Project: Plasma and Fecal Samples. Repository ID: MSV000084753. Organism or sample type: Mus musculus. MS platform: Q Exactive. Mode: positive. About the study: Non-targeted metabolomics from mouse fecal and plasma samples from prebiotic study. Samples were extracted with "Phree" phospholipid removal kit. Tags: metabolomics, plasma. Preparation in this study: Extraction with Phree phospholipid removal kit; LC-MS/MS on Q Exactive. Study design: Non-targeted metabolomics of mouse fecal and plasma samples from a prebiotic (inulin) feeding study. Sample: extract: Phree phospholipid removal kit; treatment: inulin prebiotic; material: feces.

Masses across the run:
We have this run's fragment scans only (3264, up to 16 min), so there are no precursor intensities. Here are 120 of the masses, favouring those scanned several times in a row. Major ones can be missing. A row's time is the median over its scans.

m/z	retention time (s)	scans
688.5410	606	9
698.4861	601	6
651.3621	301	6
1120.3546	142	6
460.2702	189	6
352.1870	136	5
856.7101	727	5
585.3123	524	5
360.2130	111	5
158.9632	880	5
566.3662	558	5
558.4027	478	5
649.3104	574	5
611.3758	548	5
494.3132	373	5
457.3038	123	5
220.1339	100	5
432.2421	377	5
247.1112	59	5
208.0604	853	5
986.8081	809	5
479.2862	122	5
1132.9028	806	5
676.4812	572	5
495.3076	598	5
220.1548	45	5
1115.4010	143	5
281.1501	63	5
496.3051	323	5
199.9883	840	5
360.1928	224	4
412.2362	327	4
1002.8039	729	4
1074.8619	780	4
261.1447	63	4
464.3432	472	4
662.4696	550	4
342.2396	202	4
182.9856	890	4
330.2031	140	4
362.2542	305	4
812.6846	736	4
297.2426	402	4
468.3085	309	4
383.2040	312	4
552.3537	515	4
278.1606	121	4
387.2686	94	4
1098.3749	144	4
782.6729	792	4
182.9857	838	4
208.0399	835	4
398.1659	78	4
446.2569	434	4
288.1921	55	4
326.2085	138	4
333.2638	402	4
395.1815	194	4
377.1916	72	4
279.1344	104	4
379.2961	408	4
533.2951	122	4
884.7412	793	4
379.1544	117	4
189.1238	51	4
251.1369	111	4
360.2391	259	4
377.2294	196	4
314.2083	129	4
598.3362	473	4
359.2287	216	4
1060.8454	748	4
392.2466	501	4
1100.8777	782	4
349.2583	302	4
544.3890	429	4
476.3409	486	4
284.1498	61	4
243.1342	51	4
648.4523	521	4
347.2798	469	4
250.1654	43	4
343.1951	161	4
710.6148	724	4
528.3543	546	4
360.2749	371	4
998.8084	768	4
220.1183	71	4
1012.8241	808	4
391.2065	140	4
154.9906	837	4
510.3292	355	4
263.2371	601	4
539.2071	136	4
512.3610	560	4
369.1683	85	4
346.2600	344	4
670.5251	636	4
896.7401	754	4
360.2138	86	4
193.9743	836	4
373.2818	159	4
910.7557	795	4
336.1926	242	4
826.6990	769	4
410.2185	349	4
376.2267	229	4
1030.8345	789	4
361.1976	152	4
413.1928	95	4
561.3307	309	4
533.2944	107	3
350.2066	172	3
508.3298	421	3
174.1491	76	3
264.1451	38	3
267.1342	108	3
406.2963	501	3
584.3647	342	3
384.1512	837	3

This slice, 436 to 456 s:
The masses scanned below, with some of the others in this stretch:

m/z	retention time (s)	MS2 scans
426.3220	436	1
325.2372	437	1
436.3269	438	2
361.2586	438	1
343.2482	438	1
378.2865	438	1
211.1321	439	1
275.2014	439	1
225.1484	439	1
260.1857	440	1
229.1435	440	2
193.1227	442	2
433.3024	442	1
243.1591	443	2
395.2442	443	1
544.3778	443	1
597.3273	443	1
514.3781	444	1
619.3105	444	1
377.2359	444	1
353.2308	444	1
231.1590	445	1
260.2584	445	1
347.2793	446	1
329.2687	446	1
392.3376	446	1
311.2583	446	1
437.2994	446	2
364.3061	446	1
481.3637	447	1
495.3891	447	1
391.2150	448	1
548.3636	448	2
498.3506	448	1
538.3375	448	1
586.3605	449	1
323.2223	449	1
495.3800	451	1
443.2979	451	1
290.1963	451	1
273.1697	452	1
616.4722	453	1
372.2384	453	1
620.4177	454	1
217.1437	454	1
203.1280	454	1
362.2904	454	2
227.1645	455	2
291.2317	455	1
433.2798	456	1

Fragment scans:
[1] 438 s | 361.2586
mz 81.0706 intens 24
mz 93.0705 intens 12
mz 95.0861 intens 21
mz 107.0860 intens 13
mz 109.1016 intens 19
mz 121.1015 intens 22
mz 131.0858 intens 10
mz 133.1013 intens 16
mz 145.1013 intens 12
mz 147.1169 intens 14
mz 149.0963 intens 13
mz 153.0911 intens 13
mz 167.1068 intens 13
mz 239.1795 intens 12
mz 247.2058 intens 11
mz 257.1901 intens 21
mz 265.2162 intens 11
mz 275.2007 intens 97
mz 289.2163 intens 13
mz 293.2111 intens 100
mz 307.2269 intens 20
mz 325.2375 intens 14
C19H37O6+; most likely C19H36O6 as [M+H]+. No structure assigned. Likely class: Fatty Acyls.
Peak formulas, by exact mass: m/z 325.2375 C19H33O4+ (2 H2O lost) | m/z 307.2269 C19H31O3+ (3 H2O lost) | m/z 293.2111 C18H29O3+ | m/z 289.2163 C19H29O2+ | m/z 275.2007 C18H27O2+ | m/z 265.2162 C17H29O2+ | m/z 257.1901 C18H25O+ | m/z 247.2058 C17H27O+ | m/z 167.1068 C10H15O2+ | m/z 153.0911 C9H13O2+ | m/z 149.0963 C10H13O+ | m/z 147.1169 C11H15+ | m/z 145.1013 C11H13+ | m/z 133.1013 C10H13+ | m/z 131.0858 C10H11+ | m/z 121.1015 C9H13+ | m/z 109.1016 C8H13+ | m/z 107.0860 C8H11+ | m/z 95.0861 C7H11+ | m/z 93.0705 C7H9+ | m/z 81.0706 C6H9+

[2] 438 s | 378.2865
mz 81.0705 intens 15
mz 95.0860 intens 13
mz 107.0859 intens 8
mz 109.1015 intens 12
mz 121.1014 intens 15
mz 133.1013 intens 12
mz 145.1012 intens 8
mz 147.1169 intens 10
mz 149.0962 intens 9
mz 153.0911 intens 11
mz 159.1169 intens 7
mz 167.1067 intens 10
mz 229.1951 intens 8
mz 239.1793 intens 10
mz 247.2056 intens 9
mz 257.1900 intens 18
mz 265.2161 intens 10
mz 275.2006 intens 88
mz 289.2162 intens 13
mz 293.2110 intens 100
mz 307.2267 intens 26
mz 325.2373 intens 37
Appears at about the same time as scan 1, and the two masses fit one molecule, C19H36O6, as [M+H]+ there and [M+NH4]+ here. That would make the ion C19H40NO6+.
Peak formulas, by exact mass: m/z 325.2373 C19H33O4+ (2 H2O + NH3 lost) | m/z 307.2267 C19H31O3+ | m/z 293.2110 C18H29O3+ | m/z 289.2162 C19H29O2+ | m/z 275.2006 C18H27O2+ | m/z 265.2161 C17H29O2+ | m/z 247.2056 C17H27O+ | m/z 229.1951 C17H25+ | m/z 167.1067 C10H15O2+ | m/z 159.1169 C12H15+ | m/z 153.0911 C9H13O2+ | m/z 149.0962 C10H13O+ | m/z 147.1169 C11H15+ | m/z 145.1012 C11H13+ | m/z 133.1013 C10H13+ | m/z 121.1014 C9H13+ | m/z 109.1015 C8H13+ | m/z 107.0859 C8H11+ | m/z 95.0860 C7H11+ | m/z 81.0705 C6H9+

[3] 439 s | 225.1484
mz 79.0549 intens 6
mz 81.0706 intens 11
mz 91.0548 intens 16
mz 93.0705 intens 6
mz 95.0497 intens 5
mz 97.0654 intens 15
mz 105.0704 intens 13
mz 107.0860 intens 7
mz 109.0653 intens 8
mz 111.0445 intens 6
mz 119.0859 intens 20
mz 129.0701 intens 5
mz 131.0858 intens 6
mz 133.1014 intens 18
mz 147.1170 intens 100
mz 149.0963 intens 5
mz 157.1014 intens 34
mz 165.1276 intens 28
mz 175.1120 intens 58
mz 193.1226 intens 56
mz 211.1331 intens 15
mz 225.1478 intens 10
C13H21O3+; most likely C13H20O3 as [M+H]+. No structure assigned.
Peak formulas, by exact mass: m/z 225.1478 C13H21O3+ precursor | m/z 211.1331 C12H19O3+ (CH2 lost) | m/z 193.1226 C12H17O2+ (CH4O lost) | m/z 175.1120 C12H15O+ | m/z 165.1276 C11H17O+ (C2H4O2 lost) | m/z 157.1014 C12H13+ | m/z 149.0963 C10H13O+ (C3H8O2 lost) | m/z 147.1170 C11H15+ (C2H6O3 lost) | m/z 133.1014 C10H13+ (C3H8O3 lost) | m/z 131.0858 C10H11+ | m/z 129.0701 C10H9+ | m/z 119.0859 C9H11+ | m/z 111.0445 C6H7O2+ | m/z 109.0653 C7H9O+ | m/z 107.0860 C8H11+ | m/z 105.0704 C8H9+ | m/z 97.0654 C6H9O+ | m/z 95.0497 C6H7O+ | m/z 93.0705 C7H9+ | m/z 91.0548 C7H7+ | m/z 81.0706 C6H9+ | m/z 79.0549 C6H7+
Candidates for C13H20O3 [M+H]+, with the chance of each: Methyl jasmonate, CCC=CCC1C(=O)CCC1CC(=O)OC 13% | methyl 7-(5-oxocyclopenten-1-yl)heptanoate, COC(=O)CCCCCCC1=CCCC1=O 7% | other 80%

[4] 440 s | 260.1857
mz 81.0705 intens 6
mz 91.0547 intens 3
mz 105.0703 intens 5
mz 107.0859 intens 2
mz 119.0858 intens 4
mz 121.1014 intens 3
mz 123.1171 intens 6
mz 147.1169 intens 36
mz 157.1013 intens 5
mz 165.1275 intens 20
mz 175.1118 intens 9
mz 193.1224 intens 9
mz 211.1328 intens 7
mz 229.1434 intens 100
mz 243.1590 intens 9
Composition C13H26NO4+; not identified further.
Peak formulas, by exact mass: m/z 243.1590 C13H23O4+ (NH3 lost) | m/z 229.1434 C12H21O4+ (CH5N lost) | m/z 211.1328 C12H19O3+ | m/z 193.1224 C12H17O2+ | m/z 175.1118 C12H15O+ | m/z 165.1275 C11H17O+ | m/z 157.1013 C12H13+ | m/z 147.1169 C11H15+ | m/z 123.1171 C9H15+ | m/z 105.0703 C8H9+ | m/z 81.0705 C6H9+

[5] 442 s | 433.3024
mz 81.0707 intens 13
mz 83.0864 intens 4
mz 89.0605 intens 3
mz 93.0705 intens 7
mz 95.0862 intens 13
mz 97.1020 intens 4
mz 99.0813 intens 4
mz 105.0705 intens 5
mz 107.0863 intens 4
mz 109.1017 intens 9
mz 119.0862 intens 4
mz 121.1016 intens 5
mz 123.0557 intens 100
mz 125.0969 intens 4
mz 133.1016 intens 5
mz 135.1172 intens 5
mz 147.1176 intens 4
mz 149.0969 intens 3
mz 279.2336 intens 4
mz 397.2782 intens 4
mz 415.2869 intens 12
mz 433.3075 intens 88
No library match. Formula candidates: C20H41N4O6+ 0.26. Fragments with one fitting formula: 109.1017 C8H13+, 105.0705 C8H9+, 95.0862 C7H11+, 93.0705 C7H9+, 81.0707 C6H9+.

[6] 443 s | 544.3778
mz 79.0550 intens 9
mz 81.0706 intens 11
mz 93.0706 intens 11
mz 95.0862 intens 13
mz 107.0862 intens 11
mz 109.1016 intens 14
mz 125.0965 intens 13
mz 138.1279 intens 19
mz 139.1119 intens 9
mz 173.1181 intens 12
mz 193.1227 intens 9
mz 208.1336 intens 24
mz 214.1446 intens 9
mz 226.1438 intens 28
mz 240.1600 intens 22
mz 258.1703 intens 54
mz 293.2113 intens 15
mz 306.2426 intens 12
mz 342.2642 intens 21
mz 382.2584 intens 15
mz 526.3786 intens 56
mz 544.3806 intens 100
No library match. No confident formula. Fragments with one fitting formula: 173.1181 C9H17O3+, 138.1279 C9H16N+, 109.1016 C8H13+, 107.0862 C8H11+, 95.0862 C7H11+, 93.0706 C7H9+, 81.0706 C6H9+, 79.0550 C6H7+.

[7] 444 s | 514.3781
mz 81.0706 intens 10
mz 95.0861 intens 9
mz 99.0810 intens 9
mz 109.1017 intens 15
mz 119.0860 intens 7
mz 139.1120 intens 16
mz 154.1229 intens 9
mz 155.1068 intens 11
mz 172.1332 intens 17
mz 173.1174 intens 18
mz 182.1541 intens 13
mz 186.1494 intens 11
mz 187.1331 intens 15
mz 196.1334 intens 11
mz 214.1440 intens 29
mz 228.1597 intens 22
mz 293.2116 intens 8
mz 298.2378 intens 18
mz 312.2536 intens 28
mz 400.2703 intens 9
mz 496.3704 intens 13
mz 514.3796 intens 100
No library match. No confident formula. Mass differences fit H2O to 496.3704. Fragments with one fitting formula: 119.0860 C9H11+, 109.1017 C8H13+, 99.0810 C6H11O+, 95.0861 C7H11+, 81.0706 C6H9+.

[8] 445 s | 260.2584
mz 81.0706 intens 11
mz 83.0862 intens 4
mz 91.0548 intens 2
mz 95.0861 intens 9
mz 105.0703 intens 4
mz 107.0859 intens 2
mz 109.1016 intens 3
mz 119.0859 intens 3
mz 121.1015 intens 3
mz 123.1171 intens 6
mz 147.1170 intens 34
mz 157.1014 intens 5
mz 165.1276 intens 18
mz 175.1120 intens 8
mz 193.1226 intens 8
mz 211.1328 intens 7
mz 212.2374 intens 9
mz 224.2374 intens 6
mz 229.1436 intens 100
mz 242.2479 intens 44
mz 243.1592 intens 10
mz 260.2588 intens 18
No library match. No confident formula. Mass differences fit H2O to 242.2479.

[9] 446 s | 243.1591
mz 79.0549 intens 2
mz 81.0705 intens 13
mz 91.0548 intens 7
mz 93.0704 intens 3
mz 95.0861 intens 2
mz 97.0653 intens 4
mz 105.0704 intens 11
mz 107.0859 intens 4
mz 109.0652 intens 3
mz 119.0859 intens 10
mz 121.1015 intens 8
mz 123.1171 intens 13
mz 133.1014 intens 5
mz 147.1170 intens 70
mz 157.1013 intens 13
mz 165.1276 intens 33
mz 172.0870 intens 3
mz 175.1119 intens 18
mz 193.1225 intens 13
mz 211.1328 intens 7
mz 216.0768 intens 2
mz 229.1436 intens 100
A weak lead: FA 12:2;O2 methyl ester, C13H22O4, [M+H]+.
Peak formulas, by exact mass: m/z 229.1436 C12H21O4+ (CH2 lost) | m/z 211.1328 C12H19O3+ (CH4O lost) | m/z 193.1225 C12H17O2+ | m/z 175.1119 C12H15O+ | m/z 165.1276 C11H17O+ (C2H6O3 lost) | m/z 157.1013 C12H13+ | m/z 147.1170 C11H15+ | m/z 133.1014 C10H13+ | m/z 123.1171 C9H15+ | m/z 121.1015 C9H13+ | m/z 119.0859 C9H11+ | m/z 107.0859 C8H11+ | m/z 105.0704 C8H9+ | m/z 91.0548 C7H7+ | m/z 81.0705 C6H9+

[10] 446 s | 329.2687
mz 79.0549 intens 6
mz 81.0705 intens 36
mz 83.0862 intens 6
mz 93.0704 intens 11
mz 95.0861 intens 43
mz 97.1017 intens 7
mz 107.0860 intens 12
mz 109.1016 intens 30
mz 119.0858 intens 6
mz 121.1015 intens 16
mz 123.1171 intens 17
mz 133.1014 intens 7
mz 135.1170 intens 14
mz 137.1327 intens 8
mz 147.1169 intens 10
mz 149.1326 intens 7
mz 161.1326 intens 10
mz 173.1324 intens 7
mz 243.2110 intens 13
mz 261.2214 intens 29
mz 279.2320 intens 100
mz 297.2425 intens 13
C19H37O4+; most likely C19H36O4 as [M+H]+. No structure assigned.
Peak formulas, by exact mass: m/z 297.2425 C18H33O3+ (CH4O lost) | m/z 279.2320 C18H31O2+ | m/z 261.2214 C18H29O+ | m/z 243.2110 C18H27+ | m/z 173.1324 C13H17+ | m/z 161.1326 C12H17+ | m/z 149.1326 C11H17+ | m/z 147.1169 C11H15+ | m/z 137.1327 C10H17+ | m/z 135.1170 C10H15+ | m/z 133.1014 C10H13+ | m/z 123.1171 C9H15+ | m/z 121.1015 C9H13+ | m/z 119.0858 C9H11+ | m/z 109.1016 C8H13+ | m/z 107.0860 C8H11+ | m/z 97.1017 C7H13+ | m/z 95.0861 C7H11+ | m/z 93.0704 C7H9+ | m/z 83.0862 C6H11+ | m/z 81.0705 C6H9+ | m/z 79.0549 C6H7+

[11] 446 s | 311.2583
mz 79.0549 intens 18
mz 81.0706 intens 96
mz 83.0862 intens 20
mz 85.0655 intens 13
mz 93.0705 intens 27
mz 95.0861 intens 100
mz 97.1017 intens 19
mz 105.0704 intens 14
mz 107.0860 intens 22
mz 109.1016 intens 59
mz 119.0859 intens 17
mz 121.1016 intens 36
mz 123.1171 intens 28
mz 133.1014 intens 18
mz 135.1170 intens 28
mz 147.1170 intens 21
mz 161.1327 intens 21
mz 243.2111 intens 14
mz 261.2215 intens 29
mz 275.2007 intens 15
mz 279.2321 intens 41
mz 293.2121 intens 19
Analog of FA 18:3 methyl ester; mass difference +18.0106, +H2O. Ion formula C19H35O3+. Likely change: water added: a hydrated form, or a less dehydrated ion of the same compound. Treat the relationship as a lead only.
Peak formulas, by exact mass: m/z 279.2321 C18H31O2+ (CH4O lost) | m/z 261.2215 C18H29O+ | m/z 161.1327 C12H17+ | m/z 147.1170 C11H15+ | m/z 135.1170 C10H15+ | m/z 133.1014 C10H13+ | m/z 123.1171 C9H15+ | m/z 121.1016 C9H13+ | m/z 119.0859 C9H11+ | m/z 109.1016 C8H13+ | m/z 107.0860 C8H11+ | m/z 105.0704 C8H9+ | m/z 97.1017 C7H13+ | m/z 95.0861 C7H11+ | m/z 93.0705 C7H9+ | m/z 85.0655 C5H9O+ | m/z 83.0862 C6H11+ | m/z 81.0706 C6H9+ | m/z 79.0549 C6H7+

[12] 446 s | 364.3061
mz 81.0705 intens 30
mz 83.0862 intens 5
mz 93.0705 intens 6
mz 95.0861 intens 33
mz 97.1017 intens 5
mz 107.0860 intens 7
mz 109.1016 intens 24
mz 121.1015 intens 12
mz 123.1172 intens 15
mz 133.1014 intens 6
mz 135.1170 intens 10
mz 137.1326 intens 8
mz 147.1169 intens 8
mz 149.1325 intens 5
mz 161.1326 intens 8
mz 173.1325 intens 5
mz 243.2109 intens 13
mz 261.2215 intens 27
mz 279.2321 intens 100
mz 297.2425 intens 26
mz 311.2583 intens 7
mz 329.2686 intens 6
C19H42NO5+; most likely C19H38O5 as [M+NH4]+. No structure assigned. Likely class: Fatty Acyls.
Peak formulas, by exact mass: m/z 329.2686 C19H37O4+ (H2O + NH3 lost) | m/z 311.2583 C19H35O3+ (2 H2O + NH3 lost) | m/z 297.2425 C18H33O3+ | m/z 279.2321 C18H31O2+ | m/z 261.2215 C18H29O+ | m/z 173.1325 C13H17+ | m/z 161.1326 C12H17+ | m/z 149.1325 C11H17+ | m/z 147.1169 C11H15+ | m/z 137.1326 C10H17+ | m/z 135.1170 C10H15+ | m/z 133.1014 C10H13+ | m/z 123.1172 C9H15+ | m/z 121.1015 C9H13+ | m/z 109.1016 C8H13+ | m/z 107.0860 C8H11+ | m/z 97.1017 C7H13+ | m/z 95.0861 C7H11+ | m/z 93.0705 C7H9+ | m/z 83.0862 C6H11+ | m/z 81.0705 C6H9+

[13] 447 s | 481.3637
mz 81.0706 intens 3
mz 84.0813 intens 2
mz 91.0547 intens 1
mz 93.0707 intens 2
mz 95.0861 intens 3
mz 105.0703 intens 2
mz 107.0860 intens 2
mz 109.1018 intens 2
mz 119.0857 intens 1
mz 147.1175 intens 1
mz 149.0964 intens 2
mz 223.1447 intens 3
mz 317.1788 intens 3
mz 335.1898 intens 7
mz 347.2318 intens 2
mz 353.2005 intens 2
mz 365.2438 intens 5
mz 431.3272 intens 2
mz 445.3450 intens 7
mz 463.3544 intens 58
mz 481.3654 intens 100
C27H49N2O5+ fits the precursor's mass; [M+H]+ of C27H48N2O5. Structure not assigned.
Peak formulas, by exact mass: m/z 481.3654 C27H49N2O5+ precursor | m/z 463.3544 C27H47N2O4+ (H2O lost) | m/z 445.3450 C27H45N2O3+ (2 H2O lost) | m/z 365.2438 C20H33N2O4+ | m/z 223.1447 C12H19N2O2+ | m/z 149.0964 C10H13O+ | m/z 95.0861 C7H11+ | m/z 81.0706 C6H9+

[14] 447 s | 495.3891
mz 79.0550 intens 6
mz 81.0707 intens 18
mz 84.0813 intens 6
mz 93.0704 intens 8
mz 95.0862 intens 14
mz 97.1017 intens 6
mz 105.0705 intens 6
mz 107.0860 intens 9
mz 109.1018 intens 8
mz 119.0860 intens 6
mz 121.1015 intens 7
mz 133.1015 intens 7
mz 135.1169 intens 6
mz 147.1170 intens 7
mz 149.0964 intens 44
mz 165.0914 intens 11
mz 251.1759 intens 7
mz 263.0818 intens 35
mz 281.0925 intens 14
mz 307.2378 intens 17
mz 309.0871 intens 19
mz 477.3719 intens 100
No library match. No confident formula. Fragments with one fitting formula: 147.1170 C11H15+, 135.1169 C10H15+, 133.1015 C10H13+, 121.1015 C9H13+, 119.0860 C9H11+, 109.1018 C8H13+, 107.0860 C8H11+, 105.0705 C8H9+, 97.1017 C7H13+, 95.0862 C7H11+, 93.0704 C7H9+, 84.0813 C5H10N+, 81.0707 C6H9+, 79.0550 C6H7+.

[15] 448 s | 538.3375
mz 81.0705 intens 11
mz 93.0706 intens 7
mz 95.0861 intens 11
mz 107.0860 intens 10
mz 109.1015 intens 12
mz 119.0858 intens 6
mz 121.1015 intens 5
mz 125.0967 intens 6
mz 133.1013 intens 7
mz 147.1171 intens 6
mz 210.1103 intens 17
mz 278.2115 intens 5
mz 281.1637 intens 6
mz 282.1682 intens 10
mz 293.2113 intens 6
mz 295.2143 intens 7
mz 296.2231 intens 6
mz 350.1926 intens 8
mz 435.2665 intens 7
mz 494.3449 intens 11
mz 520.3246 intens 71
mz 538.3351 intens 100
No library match. Formula candidates: C27H49NNaO8+ 0.15. Fragments with one fitting formula: 147.1171 C11H15+, 133.1013 C10H13+, 125.0967 C8H13O+, 121.1015 C9H13+, 119.0858 C9H11+, 109.1015 C8H13+, 107.0860 C8H11+, 95.0861 C7H11+, 93.0706 C7H9+, 81.0705 C6H9+.

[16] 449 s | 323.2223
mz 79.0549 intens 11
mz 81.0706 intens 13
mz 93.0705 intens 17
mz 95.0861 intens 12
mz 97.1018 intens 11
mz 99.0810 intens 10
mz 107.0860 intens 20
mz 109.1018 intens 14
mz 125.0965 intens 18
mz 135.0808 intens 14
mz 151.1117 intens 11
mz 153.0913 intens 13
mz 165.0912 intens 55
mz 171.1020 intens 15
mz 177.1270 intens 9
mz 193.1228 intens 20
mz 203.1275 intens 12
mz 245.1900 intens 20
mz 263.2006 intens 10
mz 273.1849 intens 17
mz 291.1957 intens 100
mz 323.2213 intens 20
C19H31O4+; most likely C19H30O4 as [M+H]+. No structure assigned.
Peak formulas, by exact mass: m/z 323.2213 C19H31O4+ precursor | m/z 291.1957 C18H27O3+ (CH4O lost) | m/z 273.1849 C18H25O2+ | m/z 263.2006 C17H27O2+ (C2H4O2 lost) | m/z 245.1900 C17H25O+ (C2H6O3 lost) | m/z 203.1275 C10H19O4+ | m/z 193.1228 C12H17O2+ | m/z 177.1270 C12H17O+ | m/z 171.1020 C9H15O3+ | m/z 165.0912 C10H13O2+ | m/z 153.0913 C9H13O2+ | m/z 151.1117 C10H15O+ | m/z 135.0808 C9H11O+ | m/z 125.0965 C8H13O+ | m/z 109.1018 C8H13+ | m/z 107.0860 C8H11+ | m/z 99.0810 C6H11O+ | m/z 97.1018 C7H13+ | m/z 95.0861 C7H11+ | m/z 93.0705 C7H9+ | m/z 81.0706 C6H9+ | m/z 79.0549 C6H7+

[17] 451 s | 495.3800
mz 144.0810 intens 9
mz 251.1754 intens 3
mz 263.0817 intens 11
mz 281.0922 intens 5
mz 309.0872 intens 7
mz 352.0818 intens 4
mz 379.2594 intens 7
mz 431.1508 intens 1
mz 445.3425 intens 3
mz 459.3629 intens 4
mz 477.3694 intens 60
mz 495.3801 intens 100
Tentative composition C28H51N2O5+.
Peak formulas, by exact mass: m/z 495.3801 C28H51N2O5+ precursor | m/z 477.3694 C28H49N2O4+ (H2O lost) | m/z 445.3425 C27H45N2O3+ | m/z 379.2594 C21H35N2O4+ | m/z 251.1754 C14H23N2O2+ | m/z 144.0810 C10H10N+

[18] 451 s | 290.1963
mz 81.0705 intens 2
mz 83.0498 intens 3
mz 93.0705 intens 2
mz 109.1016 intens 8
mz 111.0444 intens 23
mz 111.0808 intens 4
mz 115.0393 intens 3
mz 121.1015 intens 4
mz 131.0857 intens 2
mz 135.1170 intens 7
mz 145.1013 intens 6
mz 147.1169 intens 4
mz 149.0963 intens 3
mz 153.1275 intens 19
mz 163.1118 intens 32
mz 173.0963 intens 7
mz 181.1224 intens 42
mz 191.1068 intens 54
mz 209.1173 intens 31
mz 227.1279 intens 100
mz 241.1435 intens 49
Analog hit: 4-Oxododecanedioic acid | O=C(O)CCCCCCCC(=O)CCC(=O)O | [M+NH4]+ | delta +28.0313 | +C2H4. Likely C14H24O5, observed as [M+NH4]+. The scaffold is a hypothesis.
Peak formulas, by exact mass: m/z 227.1279 C12H19O4+ | m/z 209.1173 C12H17O3+ | m/z 191.1068 C12H15O2+ | m/z 181.1224 C11H17O2+ | m/z 173.0963 C12H13O+ | m/z 163.1118 C11H15O+ | m/z 153.1275 C10H17O+ | m/z 149.0963 C10H13O+ | m/z 147.1169 C11H15+ | m/z 145.1013 C11H13+ | m/z 135.1170 C10H15+ | m/z 121.1015 C9H13+ | m/z 111.0808 C7H11O+ | m/z 111.0444 C6H7O2+ | m/z 109.1016 C8H13+ | m/z 93.0705 C7H9+ | m/z 83.0498 C5H7O+

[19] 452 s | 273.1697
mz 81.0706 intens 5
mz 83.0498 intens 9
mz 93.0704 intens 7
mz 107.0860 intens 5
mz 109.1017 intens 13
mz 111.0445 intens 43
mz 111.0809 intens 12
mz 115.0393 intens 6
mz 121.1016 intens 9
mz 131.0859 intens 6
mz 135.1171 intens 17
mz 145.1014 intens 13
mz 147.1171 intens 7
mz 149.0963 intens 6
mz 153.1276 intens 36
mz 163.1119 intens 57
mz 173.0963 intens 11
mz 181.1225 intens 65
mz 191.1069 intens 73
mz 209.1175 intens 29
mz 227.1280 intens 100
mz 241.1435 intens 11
Elutes with scan 18, and the two masses fit one molecule, C14H24O5, as [M+NH4]+ there and [M+H]+ here. So this ion is probably C14H25O5+.
Peak formulas, by exact mass: m/z 241.1435 C13H21O4+ (CH4O lost) | m/z 227.1280 C12H19O4+ (C2H6O lost) | m/z 209.1175 C12H17O3+ | m/z 191.1069 C12H15O2+ | m/z 181.1225 C11H17O2+ (C3H8O3 lost) | m/z 173.0963 C12H13O+ | m/z 163.1119 C11H15O+ | m/z 153.1276 C10H17O+ | m/z 149.0963 C10H13O+ | m/z 147.1171 C11H15+ | m/z 145.1014 C11H13+ | m/z 135.1171 C10H15+ | m/z 131.0859 C10H11+ | m/z 121.1016 C9H13+ | m/z 115.0393 C5H7O3+ | m/z 111.0809 C7H11O+ | m/z 111.0445 C6H7O2+ | m/z 109.1017 C8H13+ | m/z 107.0860 C8H11+ | m/z 93.0704 C7H9+ | m/z 83.0498 C5H7O+ | m/z 81.0706 C6H9+

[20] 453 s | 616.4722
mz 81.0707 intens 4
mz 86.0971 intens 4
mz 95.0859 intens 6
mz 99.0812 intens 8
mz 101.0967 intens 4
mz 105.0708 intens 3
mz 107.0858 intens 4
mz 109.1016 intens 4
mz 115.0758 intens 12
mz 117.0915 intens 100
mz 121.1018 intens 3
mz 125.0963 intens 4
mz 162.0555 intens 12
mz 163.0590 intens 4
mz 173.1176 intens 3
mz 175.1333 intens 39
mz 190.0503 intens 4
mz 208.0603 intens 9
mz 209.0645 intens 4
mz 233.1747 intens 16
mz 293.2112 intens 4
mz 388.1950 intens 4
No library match. No confident formula. Fragments with one fitting formula: 117.0915 C6H13O2+, 115.0758 C6H11O2+, 99.0812 C6H11O+, 95.0859 C7H11+.

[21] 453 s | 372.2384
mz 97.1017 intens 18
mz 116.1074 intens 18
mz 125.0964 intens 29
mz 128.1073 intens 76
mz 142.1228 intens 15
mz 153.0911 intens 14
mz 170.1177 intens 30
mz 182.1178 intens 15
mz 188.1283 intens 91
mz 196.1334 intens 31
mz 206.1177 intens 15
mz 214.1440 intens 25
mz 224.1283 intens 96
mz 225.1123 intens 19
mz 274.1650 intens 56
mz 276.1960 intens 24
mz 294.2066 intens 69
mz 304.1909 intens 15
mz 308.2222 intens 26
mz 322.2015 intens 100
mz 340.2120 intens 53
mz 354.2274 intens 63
C19H34NO6+; most likely C19H33NO6 as [M+H]+. No structure assigned.
Peak formulas, by exact mass: m/z 354.2274 C19H32NO5+ (H2O lost) | m/z 340.2120 C18H30NO5+ (CH4O lost) | m/z 322.2015 C18H28NO4+ | m/z 308.2222 C18H30NO3+ (CH2O2 + H2O lost) | m/z 304.1909 C18H26NO3+ | m/z 294.2066 C17H28NO3+ (C2H6O3 lost) | m/z 276.1960 C17H26NO2+ | m/z 274.1650 C13H24NO5+ (C6H10O lost) | m/z 225.1123 C12H17O4+ | m/z 224.1283 C12H18NO3+ | m/z 214.1440 C11H20NO3+ | m/z 196.1334 C11H18NO2+ | m/z 188.1283 C9H18NO3+ | m/z 182.1178 C10H16NO2+ | m/z 170.1177 C9H16NO2+ | m/z 153.0911 C9H13O2+ | m/z 142.1228 C8H16NO+ | m/z 128.1073 C7H14NO+ | m/z 125.0964 C8H13O+ | m/z 116.1074 C6H14NO+ | m/z 97.1017 C7H13+

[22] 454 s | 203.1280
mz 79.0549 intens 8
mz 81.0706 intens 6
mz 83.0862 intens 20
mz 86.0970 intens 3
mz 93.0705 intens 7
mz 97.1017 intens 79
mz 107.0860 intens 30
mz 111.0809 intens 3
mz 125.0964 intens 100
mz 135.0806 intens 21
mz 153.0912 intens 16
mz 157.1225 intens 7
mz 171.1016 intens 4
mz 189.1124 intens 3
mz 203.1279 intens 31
Composition C10H19O4+; not identified further. May be an in-source fragment.
Peak formulas, by exact mass: m/z 203.1279 C10H19O4+ precursor | m/z 157.1225 C9H17O2+ (CH2O2 lost) | m/z 153.0912 C9H13O2+ | m/z 135.0806 C9H11O+ | m/z 125.0964 C8H13O+ (C2H6O3 lost) | m/z 107.0860 C8H11+ | m/z 97.1017 C7H13+ | m/z 93.0705 C7H9+ | m/z 83.0862 C6H11+ | m/z 81.0706 C6H9+ | m/z 79.0549 C6H7+

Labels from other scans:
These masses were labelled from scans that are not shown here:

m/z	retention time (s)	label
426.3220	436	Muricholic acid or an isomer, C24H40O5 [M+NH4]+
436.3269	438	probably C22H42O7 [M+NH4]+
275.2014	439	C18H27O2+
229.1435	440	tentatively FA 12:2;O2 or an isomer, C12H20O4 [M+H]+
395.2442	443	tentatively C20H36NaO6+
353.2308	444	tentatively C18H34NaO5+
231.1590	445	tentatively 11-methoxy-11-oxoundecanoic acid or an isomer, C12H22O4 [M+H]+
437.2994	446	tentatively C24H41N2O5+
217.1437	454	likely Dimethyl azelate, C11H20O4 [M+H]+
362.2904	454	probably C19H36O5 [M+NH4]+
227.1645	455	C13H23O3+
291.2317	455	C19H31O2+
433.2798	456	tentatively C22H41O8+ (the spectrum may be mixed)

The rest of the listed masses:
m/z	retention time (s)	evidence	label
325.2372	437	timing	probably [M+H-2H2O]+ of the molecule that gives 361.2586 (C19H36O6)
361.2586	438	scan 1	probably C19H36O6 [M+H]+
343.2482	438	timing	probably [M+H-H2O]+ of the molecule that gives 361.2586 (C19H36O6)
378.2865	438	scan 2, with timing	probably [M+NH4]+ of the molecule that gives 361.2586 (C19H36O6)
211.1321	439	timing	probably [M+H-H2O]+ of the molecule that gives 229.1435 (tentatively FA 12:2;O2 or an isomer)
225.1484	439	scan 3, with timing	probably [M+H-H2O]+ of the molecule that gives 243.1591 (tentatively FA 12:2;O2 methyl ester)
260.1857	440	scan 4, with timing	probably [M+NH4]+ of the molecule that gives 243.1591 (tentatively FA 12:2;O2 methyl ester)
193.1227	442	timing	probably [M+H-2H2O]+ of the molecule that gives 229.1435 (tentatively FA 12:2;O2 or an isomer)
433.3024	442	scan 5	unlabelled
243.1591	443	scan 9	tentatively FA 12:2;O2 methyl ester, C13H22O4 [M+H]+
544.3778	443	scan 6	unlabelled
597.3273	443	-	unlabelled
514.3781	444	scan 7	unlabelled
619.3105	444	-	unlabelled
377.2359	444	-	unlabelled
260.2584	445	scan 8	unlabelled
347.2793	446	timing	probably [M+H]+ of the molecule that gives 364.3061 (C19H38O5)
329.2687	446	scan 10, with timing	probably [M+H-H2O]+ of the molecule that gives 364.3061 (C19H38O5)
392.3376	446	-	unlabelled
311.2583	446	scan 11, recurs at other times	C19H35O3+ (perhaps background, or a peak's tail)
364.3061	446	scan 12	probably C19H38O5 [M+NH4]+
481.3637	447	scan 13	probably C27H48N2O5 [M+H]+
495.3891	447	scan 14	unlabelled
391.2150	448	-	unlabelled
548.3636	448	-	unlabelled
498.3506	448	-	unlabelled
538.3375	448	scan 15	unlabelled
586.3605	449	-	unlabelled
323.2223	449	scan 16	probably C19H30O4 [M+H]+
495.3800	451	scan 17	tentatively C28H51N2O5+
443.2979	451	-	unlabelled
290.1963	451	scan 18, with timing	probably [M+NH4]+ of the molecule that gives 273.1697 (C14H24O5)
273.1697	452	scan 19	probably C14H24O5 [M+H]+
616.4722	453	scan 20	unlabelled
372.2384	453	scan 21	probably C19H33NO6 [M+H]+
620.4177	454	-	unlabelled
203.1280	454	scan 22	C10H19O4+

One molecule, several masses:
- At 438 s, 4 masses probably come from one molecule, C19H36O6: 361.2586 [M+H]+, 378.2865 [M+NH4]+, 343.2482 [M+H-H2O]+ and 325.2372 [M+H-2H2O]+.
- At 440 s, 3 masses probably come from one molecule, tentatively FA 12:2;O2 or an isomer (C12H20O4): 229.1435 [M+H]+, 211.1321 [M+H-H2O]+ and 193.1227 [M+H-2H2O]+.
- At 443 s, 3 masses probably come from one molecule, tentatively FA 12:2;O2 methyl ester (C13H22O4): 243.1591 [M+H]+, 260.1857 [M+NH4]+ and 225.1484 [M+H-H2O]+.
- At 446 s, 3 masses probably come from one molecule, C19H38O5: 364.3061 [M+NH4]+, 347.2793 [M+H]+ and 329.2687 [M+H-H2O]+.
- At 452 s, 2 masses probably come from one molecule, C14H24O5: 273.1697 [M+H]+ and 290.1963 [M+NH4]+.